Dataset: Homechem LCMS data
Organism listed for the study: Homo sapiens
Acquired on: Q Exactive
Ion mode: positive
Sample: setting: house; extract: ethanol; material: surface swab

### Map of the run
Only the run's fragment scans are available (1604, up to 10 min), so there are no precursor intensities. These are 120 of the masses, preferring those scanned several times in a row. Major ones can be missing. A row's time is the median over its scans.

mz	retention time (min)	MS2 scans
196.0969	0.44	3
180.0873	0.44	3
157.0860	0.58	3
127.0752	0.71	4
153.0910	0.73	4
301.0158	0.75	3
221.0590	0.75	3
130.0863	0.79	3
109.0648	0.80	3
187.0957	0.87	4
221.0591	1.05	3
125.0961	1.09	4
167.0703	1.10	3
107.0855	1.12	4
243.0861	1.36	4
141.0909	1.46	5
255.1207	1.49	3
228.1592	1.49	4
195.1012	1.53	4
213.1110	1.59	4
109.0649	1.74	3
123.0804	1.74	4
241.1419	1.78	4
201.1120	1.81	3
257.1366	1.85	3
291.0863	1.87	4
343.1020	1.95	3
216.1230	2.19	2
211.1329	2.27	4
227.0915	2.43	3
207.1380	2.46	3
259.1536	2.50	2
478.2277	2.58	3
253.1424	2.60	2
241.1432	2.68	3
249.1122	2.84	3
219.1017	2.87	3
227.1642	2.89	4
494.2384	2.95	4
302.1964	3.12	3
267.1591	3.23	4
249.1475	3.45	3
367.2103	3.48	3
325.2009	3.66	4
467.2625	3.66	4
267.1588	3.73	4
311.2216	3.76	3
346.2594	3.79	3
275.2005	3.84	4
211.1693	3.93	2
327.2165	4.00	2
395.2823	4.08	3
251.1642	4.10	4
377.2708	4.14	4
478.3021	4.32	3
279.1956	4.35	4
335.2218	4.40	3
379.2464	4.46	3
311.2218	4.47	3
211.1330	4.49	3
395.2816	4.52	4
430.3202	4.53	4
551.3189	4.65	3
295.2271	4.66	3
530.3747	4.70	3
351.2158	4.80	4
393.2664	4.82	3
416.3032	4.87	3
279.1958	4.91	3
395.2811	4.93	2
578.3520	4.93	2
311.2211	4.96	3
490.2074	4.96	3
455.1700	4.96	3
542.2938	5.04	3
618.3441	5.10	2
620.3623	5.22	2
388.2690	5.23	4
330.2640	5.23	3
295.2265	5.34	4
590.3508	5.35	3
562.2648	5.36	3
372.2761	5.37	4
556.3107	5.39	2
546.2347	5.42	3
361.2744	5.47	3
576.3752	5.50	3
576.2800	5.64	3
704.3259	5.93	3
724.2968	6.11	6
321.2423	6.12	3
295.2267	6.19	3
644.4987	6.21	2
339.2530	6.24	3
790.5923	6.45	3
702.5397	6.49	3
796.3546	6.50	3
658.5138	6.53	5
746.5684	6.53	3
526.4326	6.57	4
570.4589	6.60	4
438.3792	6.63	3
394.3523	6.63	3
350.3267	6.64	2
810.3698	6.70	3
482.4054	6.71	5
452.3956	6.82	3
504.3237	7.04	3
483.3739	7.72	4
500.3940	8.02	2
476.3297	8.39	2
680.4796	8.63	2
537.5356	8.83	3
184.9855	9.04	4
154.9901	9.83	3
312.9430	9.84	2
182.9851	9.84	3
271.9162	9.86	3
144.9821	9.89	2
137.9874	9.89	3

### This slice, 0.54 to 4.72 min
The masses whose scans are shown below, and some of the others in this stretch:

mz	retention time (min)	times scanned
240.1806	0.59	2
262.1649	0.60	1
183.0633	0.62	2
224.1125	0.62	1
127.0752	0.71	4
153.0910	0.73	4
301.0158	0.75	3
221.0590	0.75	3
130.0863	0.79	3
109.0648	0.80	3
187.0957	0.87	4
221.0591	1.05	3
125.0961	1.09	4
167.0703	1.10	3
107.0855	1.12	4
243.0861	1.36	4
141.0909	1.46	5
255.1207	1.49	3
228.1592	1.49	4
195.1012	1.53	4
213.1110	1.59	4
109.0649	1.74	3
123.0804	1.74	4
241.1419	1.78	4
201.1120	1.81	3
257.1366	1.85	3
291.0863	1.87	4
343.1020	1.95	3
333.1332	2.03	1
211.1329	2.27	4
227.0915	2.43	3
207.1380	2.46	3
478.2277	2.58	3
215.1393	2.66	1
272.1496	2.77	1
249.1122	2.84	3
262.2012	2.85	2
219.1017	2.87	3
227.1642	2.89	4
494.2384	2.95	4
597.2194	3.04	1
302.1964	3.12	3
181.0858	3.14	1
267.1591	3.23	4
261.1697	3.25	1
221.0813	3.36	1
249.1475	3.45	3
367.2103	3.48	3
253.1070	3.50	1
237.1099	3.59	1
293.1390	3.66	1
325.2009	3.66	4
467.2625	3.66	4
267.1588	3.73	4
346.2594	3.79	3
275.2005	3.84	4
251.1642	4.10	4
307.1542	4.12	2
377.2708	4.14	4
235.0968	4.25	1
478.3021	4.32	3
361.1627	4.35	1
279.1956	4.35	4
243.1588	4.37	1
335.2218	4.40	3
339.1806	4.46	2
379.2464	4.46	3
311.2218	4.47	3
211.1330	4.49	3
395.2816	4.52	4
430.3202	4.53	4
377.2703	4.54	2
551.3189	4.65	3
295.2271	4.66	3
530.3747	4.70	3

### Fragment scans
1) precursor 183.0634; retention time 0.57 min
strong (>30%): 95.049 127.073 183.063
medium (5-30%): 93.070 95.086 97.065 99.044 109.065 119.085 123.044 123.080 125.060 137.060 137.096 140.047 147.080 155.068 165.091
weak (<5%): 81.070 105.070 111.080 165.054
Mass differences fit CO to 155.068. Fragments with one fitting formula: 125.060 C7H9O2+, 123.044 C7H7O2+, 109.065 C7H9O+, 99.044 C5H7O2+, 97.065 C6H9O+, 95.086 C7H11+, 95.049 C6H7O+, 93.070 C7H9+.

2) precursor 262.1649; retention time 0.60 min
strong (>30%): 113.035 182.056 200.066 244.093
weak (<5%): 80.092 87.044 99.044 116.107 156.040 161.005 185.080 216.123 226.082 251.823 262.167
Best ion formula, uncertain: C12H24NO5+. This scan alone may not settle the call. Much of the strong signal is not assigned to this ion.

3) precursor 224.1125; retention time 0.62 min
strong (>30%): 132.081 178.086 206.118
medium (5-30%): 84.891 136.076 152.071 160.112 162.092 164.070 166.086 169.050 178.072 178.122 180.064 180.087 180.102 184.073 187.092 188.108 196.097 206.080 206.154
The ion is C8H18NO6+. This scan alone may not settle the call.

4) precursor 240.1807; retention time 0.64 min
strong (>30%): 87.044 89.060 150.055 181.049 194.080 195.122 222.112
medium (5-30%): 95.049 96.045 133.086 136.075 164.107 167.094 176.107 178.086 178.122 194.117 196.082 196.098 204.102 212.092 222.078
Best ion formula, uncertain: C10H26NO5+.

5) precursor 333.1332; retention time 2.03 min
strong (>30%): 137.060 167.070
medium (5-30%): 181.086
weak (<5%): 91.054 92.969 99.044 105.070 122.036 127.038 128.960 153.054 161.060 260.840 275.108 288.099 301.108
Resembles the [M+H]+ spectrum of Epiafzelechin Trimethyl Ether (COc1ccc(C2Oc3cc(OC)cc(OC)c3CC2O)cc1, m/z 317.1384); the precursor differs by +O. (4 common, 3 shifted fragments) Formula C18H20O6, [M+H]+. The formula is firmer than the structure.
Fragment ions: 91.054 C7H7+; 105.070 C8H9+; 137.060 C8H9O2+; 153.054 C8H9O3+; 161.060 C10H9O2+; 167.070 C9H11O3+; 181.086 C10H13O3+

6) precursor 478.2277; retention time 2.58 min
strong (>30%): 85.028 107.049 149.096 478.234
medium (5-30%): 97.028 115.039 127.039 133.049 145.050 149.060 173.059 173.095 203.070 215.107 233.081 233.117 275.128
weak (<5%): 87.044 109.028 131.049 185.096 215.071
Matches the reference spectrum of 4-(4-Hydroxyphenyl)-2-butanyl 6-O-[(4xi)-alpha-L-threo-pentofuranosyl]-beta-D-glucopyranoside. Formula C21H32O11, ion [M+NH4]+, structure CC(CCc1ccc(O)cc1)OC1OC(COC2OC(CO)C(O)C2O)C(O)C(O)C1O. Stereochemistry is not determined.
Fragment ions: 85.028 C4H5O2+; 87.044 C4H7O2+; 97.028 C5H5O2+; 107.049 C7H7O+; 109.028 C6H5O2+; 115.039 C5H7O3+; 127.039 C6H7O3+; 131.049 C9H7O+; 133.049 C5H9O4+; 145.050 C6H9O4+; 149.060 C9H9O2+; 149.096 C10H13O+; 173.059 C11H9O2+; 173.095 C12H13O+; 185.096 C13H13O+; 203.070 C12H11O3+; 215.071 C13H11O3+; 215.107 C14H15O2+; 233.081 C13H13O4+; 233.117 C14H17O3+

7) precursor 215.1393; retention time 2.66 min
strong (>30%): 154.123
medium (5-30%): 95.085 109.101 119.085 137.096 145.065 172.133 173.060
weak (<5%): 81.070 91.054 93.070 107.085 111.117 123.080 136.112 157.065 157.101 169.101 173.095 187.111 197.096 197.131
Likely formula C10H18N2O3 ([M+H]+, ion C10H19N2O3+). (p = 0.92).
Candidates for C10H18N2O3 [M+H]+, with the chance of each: Dethiobiotin, CC1NC(=O)NC1CCCCCC(=O)O (38%); 2-[1-[(carbamoylamino)methyl]cyclohexyl]acetic acid, NC(=O)NCC1(CC(=O)O)CCCCC1 (4%); other (58%)
Fragment ions: 95.085 C7H11+; 109.101 C8H13+; 119.085 C9H11+; 137.096 C9H13O+ (loss of CH6N2O2); 154.123 C9H16NO+ (loss of CH3NO2); 172.133 C9H18NO2+ (loss of HNCO)

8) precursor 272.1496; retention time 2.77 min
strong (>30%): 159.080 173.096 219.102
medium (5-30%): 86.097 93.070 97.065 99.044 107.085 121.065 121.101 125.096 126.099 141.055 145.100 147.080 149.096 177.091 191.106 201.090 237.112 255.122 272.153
Best ion formula, uncertain: C13H22NO5+. (p = 0.78).
Fragment ions: 93.070 C7H9+; 97.065 C6H9O+; 99.044 C5H7O2+; 107.085 C8H11+; 121.065 C8H9O+; 141.055 C7H9O3+; 145.100 C11H13+; 147.080 C10H11O+; 149.096 C10H13O+; 159.080 C11H11O+; 173.096 C12H13O+; 177.091 C11H13O2+; 191.106 C12H15O2+; 201.090 C13H13O2+; 219.102 C13H15O3+ (loss of 2 H2O + NH3); 237.112 C13H17O4+ (loss of H2O + NH3); 255.122 C13H19O5+ (loss of NH3)

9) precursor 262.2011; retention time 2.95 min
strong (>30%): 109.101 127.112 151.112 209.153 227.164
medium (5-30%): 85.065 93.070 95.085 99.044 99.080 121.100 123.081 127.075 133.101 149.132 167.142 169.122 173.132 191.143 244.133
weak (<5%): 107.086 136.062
Likely formula C13H24O4 ([M+NH4]+, ion C13H28NO4+). (p = 0.98).
Candidates for C13H24O4 [M+NH4]+, with the chance of each: CC(=O)CCC(O)C1(C)CCC(C(C)(C)O)O1 (11%); other (89%)
Fragment ions: 85.065 C5H9O+; 93.070 C7H9+; 95.085 C7H11+; 99.044 C5H7O2+; 99.080 C6H11O+; 107.086 C8H11+; 109.101 C8H13+; 127.075 C7H11O2+; 127.112 C8H15O+; 149.132 C11H17+; 151.112 C10H15O+; 167.142 C11H19O+; 169.122 C10H17O2+; 173.132 C13H17+; 191.143 C13H19O+; 209.153 C13H21O2+ (loss of 2 H2O + NH3); 227.164 C13H23O3+ (loss of H2O + NH3)

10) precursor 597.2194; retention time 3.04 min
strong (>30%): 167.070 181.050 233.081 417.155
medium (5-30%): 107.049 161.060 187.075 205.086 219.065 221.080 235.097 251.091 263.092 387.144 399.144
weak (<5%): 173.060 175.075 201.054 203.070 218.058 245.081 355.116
Tentatively COc1cc(C(=O)C2COC(c3cc(OC)c(OC4OC(CO)C(O)C(O)C4O)c(OC)c3)C2CO)cc(OC)c1O or a related isomer (C28H36O14, [M+H]+). (p = 0.51). Class: Lignan glycosides.
Fragment ions: 107.049 C7H7O+; 161.060 C10H9O2+; 167.070 C9H11O3+; 173.060 C11H9O2+; 175.075 C11H11O2+; 181.050 C9H9O4+; 187.075 C12H11O2+; 201.054 C12H9O3+; 205.086 C12H13O3+; 219.065 C12H11O4+; 221.080 C12H13O4+; 233.081 C13H13O4+; 235.097 C13H15O4+; 245.081 C14H13O4+; 251.091 C13H15O5+; 263.092 C14H15O5+; 387.144 C21H23O7+; 399.144 C22H23O7+; 417.155 C22H25O8+

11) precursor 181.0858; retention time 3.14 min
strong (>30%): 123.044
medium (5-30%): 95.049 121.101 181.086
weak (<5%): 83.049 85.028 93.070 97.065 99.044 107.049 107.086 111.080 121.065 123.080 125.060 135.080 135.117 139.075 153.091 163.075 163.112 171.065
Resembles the [M+H]+ spectrum of Vanillin (COc1cc(C=O)ccc1O, m/z 153.0546); the precursor differs by +C2H4. (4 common, 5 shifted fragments) That gives C10H12O3 ([M+H]+). Treat the relationship as a lead only.
Fragment ions: 83.049 C5H7O+ (loss of C5H6O2); 93.070 C7H9+ (loss of C3H4O3); 95.049 C6H7O+ (loss of C4H6O2); 97.065 C6H9O+ (loss of C4H4O2); 99.044 C5H7O2+ (loss of C5H6O); 107.049 C7H7O+ (loss of C3H6O2); 107.086 C8H11+ (loss of C2H2O3); 111.080 C7H11O+ (loss of C3H2O2); 123.044 C7H7O2+ (loss of C3H6O); 139.075 C8H11O2+ (loss of C2H2O); 153.091 C9H13O2+ (loss of CO); 163.075 C10H11O2+ (loss of H2O); 181.086 C10H13O3+ precursor

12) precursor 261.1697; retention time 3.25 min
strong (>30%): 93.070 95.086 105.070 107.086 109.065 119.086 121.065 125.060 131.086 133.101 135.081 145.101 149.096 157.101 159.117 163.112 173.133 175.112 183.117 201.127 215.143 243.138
Best ion formula, uncertain: C13H25O5+. (p = 0.76).
Fragment ions: 93.070 C7H9+; 95.086 C7H11+; 105.070 C8H9+; 107.086 C8H11+; 109.065 C7H9O+; 119.086 C9H11+; 121.065 C8H9O+; 125.060 C7H9O2+; 131.086 C10H11+; 145.101 C11H13+; 149.096 C10H13O+; 157.101 C12H13+; 159.117 C12H15+; 163.112 C11H15O+; 175.112 C12H15O+

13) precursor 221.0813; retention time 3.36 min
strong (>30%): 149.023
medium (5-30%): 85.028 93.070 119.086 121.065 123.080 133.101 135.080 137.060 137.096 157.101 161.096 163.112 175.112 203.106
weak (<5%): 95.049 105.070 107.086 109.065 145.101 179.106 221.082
The ion is C12H13O4+. (p = 1.00).
Fragment ions: 85.028 C4H5O2+; 93.070 C7H9+; 95.049 C6H7O+; 105.070 C8H9+; 107.086 C8H11+; 109.065 C7H9O+; 119.086 C9H11+; 121.065 C8H9O+; 137.060 C8H9O2+ (loss of C4H4O2); 137.096 C9H13O+ (loss of C3O3); 149.023 C8H5O3+ (loss of C4H8O); 221.082 C12H13O4+ precursor

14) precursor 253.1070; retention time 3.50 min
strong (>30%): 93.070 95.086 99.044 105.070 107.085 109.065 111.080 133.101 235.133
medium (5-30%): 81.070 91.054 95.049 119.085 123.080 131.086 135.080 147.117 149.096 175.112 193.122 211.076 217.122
Likely formula C13H16O5 ([M+H]+, ion C13H17O5+). (p = 0.72).
Fragment ions: 81.070 C6H9+; 91.054 C7H7+; 93.070 C7H9+; 95.049 C6H7O+; 95.086 C7H11+; 99.044 C5H7O2+; 105.070 C8H9+; 107.085 C8H11+; 109.065 C7H9O+; 111.080 C7H11O+; 119.085 C9H11+; 131.086 C10H11+; 147.117 C11H15+; 149.096 C10H13O+; 175.112 C12H15O+ (loss of CH2O4)

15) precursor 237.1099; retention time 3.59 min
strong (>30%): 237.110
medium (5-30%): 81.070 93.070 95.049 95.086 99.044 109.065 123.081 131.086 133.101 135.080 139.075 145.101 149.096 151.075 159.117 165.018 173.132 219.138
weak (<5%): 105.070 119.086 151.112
The ion is C11H18NaO4+. Another ion of the same compound would help confirm this. (p = 0.95).
Fragment ions: 81.070 C6H9+; 93.070 C7H9+; 95.049 C6H7O+; 95.086 C7H11+; 99.044 C5H7O2+; 105.070 C8H9+; 109.065 C7H9O+; 119.086 C9H11+; 131.086 C10H11+; 139.075 C8H11O2+ (loss of C3H7NaO2); 145.101 C11H13+; 149.096 C10H13O+; 151.075 C9H11O2+; 151.112 C10H15O+ (loss of CH3NaO3); 237.110 C11H18NaO4+ precursor

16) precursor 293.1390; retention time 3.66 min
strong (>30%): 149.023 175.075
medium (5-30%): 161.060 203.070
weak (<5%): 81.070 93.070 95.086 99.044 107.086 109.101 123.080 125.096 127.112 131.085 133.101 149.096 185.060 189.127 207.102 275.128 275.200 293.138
The ion is C16H21O5+. (p = 0.98).
Fragment ions: 149.023 C8H5O3+; 161.060 C10H9O2+; 175.075 C11H11O2+; 203.070 C12H11O3+ (loss of C4H10O2); 275.128 C16H19O4+ (loss of H2O); 293.138 C16H21O5+ precursor

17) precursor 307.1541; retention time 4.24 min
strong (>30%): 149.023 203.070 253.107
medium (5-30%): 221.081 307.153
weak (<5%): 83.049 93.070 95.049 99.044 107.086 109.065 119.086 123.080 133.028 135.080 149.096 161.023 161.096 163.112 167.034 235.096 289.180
The ion is C17H23O5+. (p = 0.99). Class: Benzene and substituted derivatives.
Fragment ions: 149.023 C8H5O3+; 167.034 C8H7O4+; 203.070 C12H11O3+; 221.081 C12H13O4+ (loss of C5H10O); 253.107 C13H17O5+ (loss of C4H6); 307.153 C17H23O5+ precursor

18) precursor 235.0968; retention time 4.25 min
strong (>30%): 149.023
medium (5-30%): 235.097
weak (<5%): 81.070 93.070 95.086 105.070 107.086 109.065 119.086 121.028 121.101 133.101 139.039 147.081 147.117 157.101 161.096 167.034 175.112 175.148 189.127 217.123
The ion is C13H15O4+. (p = 0.99).
Candidates for C13H14O4 [M+H]+, with the chance of each: O=C1OCCCCCOC(=O)c2ccccc21 (17%); 4,4-dimethyl-3,5-dihydro-2,6-benzodioxonine-1,7-dione, CC1(C)COC(=O)c2ccccc2C(=O)OC1 (5%); CC1(C)COC(=O)c2cccc(c2)C(=O)OC1 (4%); other (74%)
Fragment ions: 121.028 C7H5O2+; 149.023 C8H5O3+ (loss of C5H10O); 235.097 C13H15O4+ precursor

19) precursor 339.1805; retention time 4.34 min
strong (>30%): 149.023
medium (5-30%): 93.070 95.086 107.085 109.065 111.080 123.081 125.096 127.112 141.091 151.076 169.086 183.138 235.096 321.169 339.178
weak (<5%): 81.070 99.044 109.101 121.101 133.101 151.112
Best ion formula, uncertain: C18H27O6+. (p = 0.86).
Fragment ions: 81.070 C6H9+; 93.070 C7H9+; 95.086 C7H11+; 99.044 C5H7O2+; 107.085 C8H11+; 109.065 C7H9O+; 109.101 C8H13+; 111.080 C7H11O+; 127.112 C8H15O+; 141.091 C8H13O2+; 149.023 C8H5O3+; 151.076 C9H11O2+; 151.112 C10H15O+; 169.086 C9H13O3+; 183.138 C11H19O2+; 235.096 C13H15O4+; 321.169 C18H25O5+ (loss of H2O); 339.178 C18H27O6+ precursor

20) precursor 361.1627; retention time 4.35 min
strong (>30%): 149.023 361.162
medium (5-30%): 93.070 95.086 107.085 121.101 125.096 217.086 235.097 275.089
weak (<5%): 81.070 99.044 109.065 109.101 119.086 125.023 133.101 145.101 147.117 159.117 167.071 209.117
Best ion formula, uncertain: C18H26NaO6+. (p = 0.63).
Fragment ions: 81.070 C6H9+; 93.070 C7H9+; 95.086 C7H11+; 99.044 C5H7O2+; 107.085 C8H11+; 109.065 C7H9O+; 109.101 C8H13+; 119.086 C9H11+; 125.023 C6H5O3+; 145.101 C11H13+; 147.117 C11H15+; 149.023 C8H5O3+; 159.117 C12H15+; 167.071 C9H11O3+; 209.117 C12H17O3+; 217.086 C13H13O3+; 235.097 C13H15O4+; 275.089 C13H16NaO5+ (loss of C5H10O); 361.162 C18H26NaO6+ precursor

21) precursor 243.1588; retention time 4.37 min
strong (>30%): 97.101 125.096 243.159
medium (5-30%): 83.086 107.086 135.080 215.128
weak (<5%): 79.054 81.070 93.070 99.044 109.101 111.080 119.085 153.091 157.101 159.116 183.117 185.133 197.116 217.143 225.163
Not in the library, but it fragments like Azelaic acid (O=C(O)CCCCCCCC(=O)O) offset by +54.0470 = +C4H6. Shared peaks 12, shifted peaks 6. Formula C13H22O4, [M+H]+. The scaffold is a hypothesis.
Fragment ions: 79.054 C6H7+; 81.070 C6H9+; 83.086 C6H11+; 93.070 C7H9+; 97.101 C7H13+; 107.086 C8H11+; 109.101 C8H13+; 111.080 C7H11O+; 153.091 C9H13O2+ (loss of C4H10O2); 243.159 C13H23O4+ precursor

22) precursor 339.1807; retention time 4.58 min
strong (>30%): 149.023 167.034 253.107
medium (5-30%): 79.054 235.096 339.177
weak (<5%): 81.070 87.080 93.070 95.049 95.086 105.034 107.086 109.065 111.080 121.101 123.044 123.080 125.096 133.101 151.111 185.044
Likely formula C18H26O6 ([M+H]+, ion C18H27O6+). (p = 0.97).
Candidates for C18H26O6 [M+H]+, with the chance of each: bis(3-hydroxy-2,2-dimethylpropyl) benzene-1,4-dicarboxylate, CC(C)(CO)COC(=O)c1ccc(C(=O)OCC(C)(C)CO)cc1 (29%); bis(5-hydroxypentyl) benzene-1,4-dicarboxylate, O=C(OCCCCCO)c1ccc(C(=O)OCCCCCO)cc1 (19%); other (52%)
Fragment ions: 79.054 C6H7+; 93.070 C7H9+; 95.086 C7H11+; 123.044 C7H7O2+; 149.023 C8H5O3+; 167.034 C8H7O4+; 235.096 C13H15O4+; 253.107 C13H17O5+ (loss of C5H10O); 339.177 C18H27O6+ precursor

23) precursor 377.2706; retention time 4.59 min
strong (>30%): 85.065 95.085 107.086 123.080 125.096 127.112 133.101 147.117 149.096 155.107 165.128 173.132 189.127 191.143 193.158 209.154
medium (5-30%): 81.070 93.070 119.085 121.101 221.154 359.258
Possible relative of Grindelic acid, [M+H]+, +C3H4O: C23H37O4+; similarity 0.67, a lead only. Formula candidates: C20H41O4S+, score 0.80. If right, neutral C20H40O4S, [M+H]+. Under C20H41O4S+: peaks explained: 193.158 C13H21O+, 191.143 C13H19O+, 189.127 C13H17O+, 173.132 C13H17+, 165.128 C11H17O+, 155.107 C9H15O2+, 149.096 C10H13O+, 147.117 C11H15+, 127.112 C8H15O+, 119.085 C9H11+, 107.086 C8H11+, 95.085 C7H11+, 93.070 C7H9+, 85.065 C5H9O+, 81.070 C6H9+.

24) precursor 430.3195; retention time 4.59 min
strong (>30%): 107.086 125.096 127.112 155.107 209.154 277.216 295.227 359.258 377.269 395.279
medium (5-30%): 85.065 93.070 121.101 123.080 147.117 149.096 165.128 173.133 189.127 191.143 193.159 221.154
Fragments with one fitting formula: 173.133 C13H17+, 165.128 C11H17O+, 155.107 C9H15O2+, 149.096 C10H13O+, 147.117 C11H15+, 127.112 C8H15O+, 107.086 C8H11+, 93.070 C7H9+, 85.065 C5H9O+.

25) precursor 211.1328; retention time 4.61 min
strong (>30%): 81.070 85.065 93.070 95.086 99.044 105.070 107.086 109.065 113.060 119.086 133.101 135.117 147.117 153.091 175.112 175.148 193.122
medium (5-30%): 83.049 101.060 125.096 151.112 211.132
The ion is C12H19O3+. (p = 1.00).
Fragment ions: 81.070 C6H9+; 83.049 C5H7O+; 85.065 C5H9O+; 93.070 C7H9+; 95.086 C7H11+; 99.044 C5H7O2+; 101.060 C5H9O2+; 105.070 C8H9+; 107.086 C8H11+; 109.065 C7H9O+; 113.060 C6H9O2+ (loss of C6H10O); 119.086 C9H11+ (loss of C3H8O3); 135.117 C10H15+ (loss of C2H4O3); 147.117 C11H15+ (loss of CH2O2 + H2O); 151.112 C10H15O+ (loss of C2H4O2); 153.091 C9H13O2+ (loss of C3H6O); 175.112 C12H15O+ (loss of 2 H2O); 193.122 C12H17O2+ (loss of H2O); 211.132 C12H19O3+ precursor

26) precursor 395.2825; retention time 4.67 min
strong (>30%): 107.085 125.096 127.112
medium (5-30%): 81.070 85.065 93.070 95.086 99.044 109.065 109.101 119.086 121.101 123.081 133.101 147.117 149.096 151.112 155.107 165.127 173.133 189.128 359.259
Formula candidates: C20H43O5S+, score 0.26; C22H40N2O2P+, score 0.08. Fragments with one fitting formula: 173.133 C13H17+, 165.127 C11H17O+, 155.107 C9H15O2+, 151.112 C10H15O+, 149.096 C10H13O+, 147.117 C11H15+, 127.112 C8H15O+, 119.086 C9H11+, 109.101 C8H13+, 109.065 C7H9O+, 107.085 C8H11+, 99.044 C5H7O2+, 95.086 C7H11+, 93.070 C7H9+, 85.065 C5H9O+, 81.070 C6H9+.

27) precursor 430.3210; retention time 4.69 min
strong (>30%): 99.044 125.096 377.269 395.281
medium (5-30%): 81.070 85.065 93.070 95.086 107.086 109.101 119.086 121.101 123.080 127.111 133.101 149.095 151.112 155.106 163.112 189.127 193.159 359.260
Fragments with one fitting formula: 163.112 C11H15O+, 151.112 C10H15O+, 119.086 C9H11+, 109.101 C8H13+, 107.086 C8H11+, 99.044 C5H7O2+, 95.086 C7H11+, 93.070 C7H9+, 85.065 C5H9O+, 81.070 C6H9+.

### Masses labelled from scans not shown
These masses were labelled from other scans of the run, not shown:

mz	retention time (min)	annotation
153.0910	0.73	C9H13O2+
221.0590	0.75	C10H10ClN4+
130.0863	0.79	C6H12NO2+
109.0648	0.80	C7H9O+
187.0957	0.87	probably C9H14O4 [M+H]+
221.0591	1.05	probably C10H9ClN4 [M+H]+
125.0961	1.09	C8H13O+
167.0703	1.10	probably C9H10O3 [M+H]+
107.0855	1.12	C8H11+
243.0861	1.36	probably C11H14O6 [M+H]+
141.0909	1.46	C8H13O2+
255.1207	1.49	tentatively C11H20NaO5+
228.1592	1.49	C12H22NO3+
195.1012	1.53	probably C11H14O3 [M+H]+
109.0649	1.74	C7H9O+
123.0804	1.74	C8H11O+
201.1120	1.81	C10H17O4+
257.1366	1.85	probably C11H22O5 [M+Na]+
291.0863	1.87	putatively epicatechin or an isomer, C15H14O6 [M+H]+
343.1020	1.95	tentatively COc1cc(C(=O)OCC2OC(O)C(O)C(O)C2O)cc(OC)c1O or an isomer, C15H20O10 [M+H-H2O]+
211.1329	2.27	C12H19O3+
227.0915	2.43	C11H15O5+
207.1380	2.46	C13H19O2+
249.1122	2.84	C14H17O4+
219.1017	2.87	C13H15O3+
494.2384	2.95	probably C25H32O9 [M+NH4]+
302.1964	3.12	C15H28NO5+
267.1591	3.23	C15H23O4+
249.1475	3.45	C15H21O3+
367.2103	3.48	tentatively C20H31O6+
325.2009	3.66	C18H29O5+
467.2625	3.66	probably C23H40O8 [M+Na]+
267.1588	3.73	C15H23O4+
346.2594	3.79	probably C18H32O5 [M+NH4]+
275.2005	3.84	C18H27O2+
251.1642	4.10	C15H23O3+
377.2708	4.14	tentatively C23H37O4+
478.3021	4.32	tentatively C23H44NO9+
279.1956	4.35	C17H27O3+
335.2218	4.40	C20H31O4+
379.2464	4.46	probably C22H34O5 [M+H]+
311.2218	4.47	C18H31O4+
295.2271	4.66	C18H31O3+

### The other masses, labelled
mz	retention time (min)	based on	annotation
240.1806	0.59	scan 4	tentatively C10H26NO5+
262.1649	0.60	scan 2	tentatively C12H24NO5+ (the spectrum may be mixed)
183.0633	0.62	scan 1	unknown
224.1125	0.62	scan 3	probably C8H18NO6+
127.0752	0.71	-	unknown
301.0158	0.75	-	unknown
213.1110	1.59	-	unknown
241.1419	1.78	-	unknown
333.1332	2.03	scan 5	probably C18H20O6 [M+H]+
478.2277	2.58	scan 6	putatively 4-(4-Hydroxyphenyl)-2-butanyl 6-O-[(4xi)-alpha-L-threo-pentofuranosyl]-beta-D-glucopyranoside or an isomer, C21H32O11 [M+NH4]+
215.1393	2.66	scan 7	probably C10H18N2O3 [M+H]+
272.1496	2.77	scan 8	tentatively C13H22NO5+
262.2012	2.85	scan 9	probably C13H24O4 [M+NH4]+
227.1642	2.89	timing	probably [M+H-H2O]+ of the molecule that gives 262.2012 (C13H24O4)
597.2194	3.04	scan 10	tentatively COc1cc(C(=O)C2COC(c3cc(OC)c(OC4OC(CO)C(O)C(O)C4O)c(OC)c3)C2CO)cc(OC)c1O or an isomer, C28H36O14 [M+H]+
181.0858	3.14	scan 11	probably C10H12O3 [M+H]+
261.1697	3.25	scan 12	tentatively C13H25O5+
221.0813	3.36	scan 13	C12H13O4+
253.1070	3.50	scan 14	probably C13H16O5 [M+H]+
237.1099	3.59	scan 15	probably C11H18NaO4+
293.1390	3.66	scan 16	C16H21O5+
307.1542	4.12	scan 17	C17H23O5+
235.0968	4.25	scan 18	C13H15O4+
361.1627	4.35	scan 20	tentatively C18H26NaO6+
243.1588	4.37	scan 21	probably C13H22O4 [M+H]+
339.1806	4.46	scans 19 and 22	probably C18H26O6 [M+H]+
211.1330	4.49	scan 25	C12H19O3+
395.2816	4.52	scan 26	unknown
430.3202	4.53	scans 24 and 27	unknown
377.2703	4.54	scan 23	unknown
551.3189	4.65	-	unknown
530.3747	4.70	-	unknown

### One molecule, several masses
- At 2.85 min, 2 masses probably come from one molecule, C13H24O4: 262.2012 [M+NH4]+ and 227.1642 [M+H-H2O]+.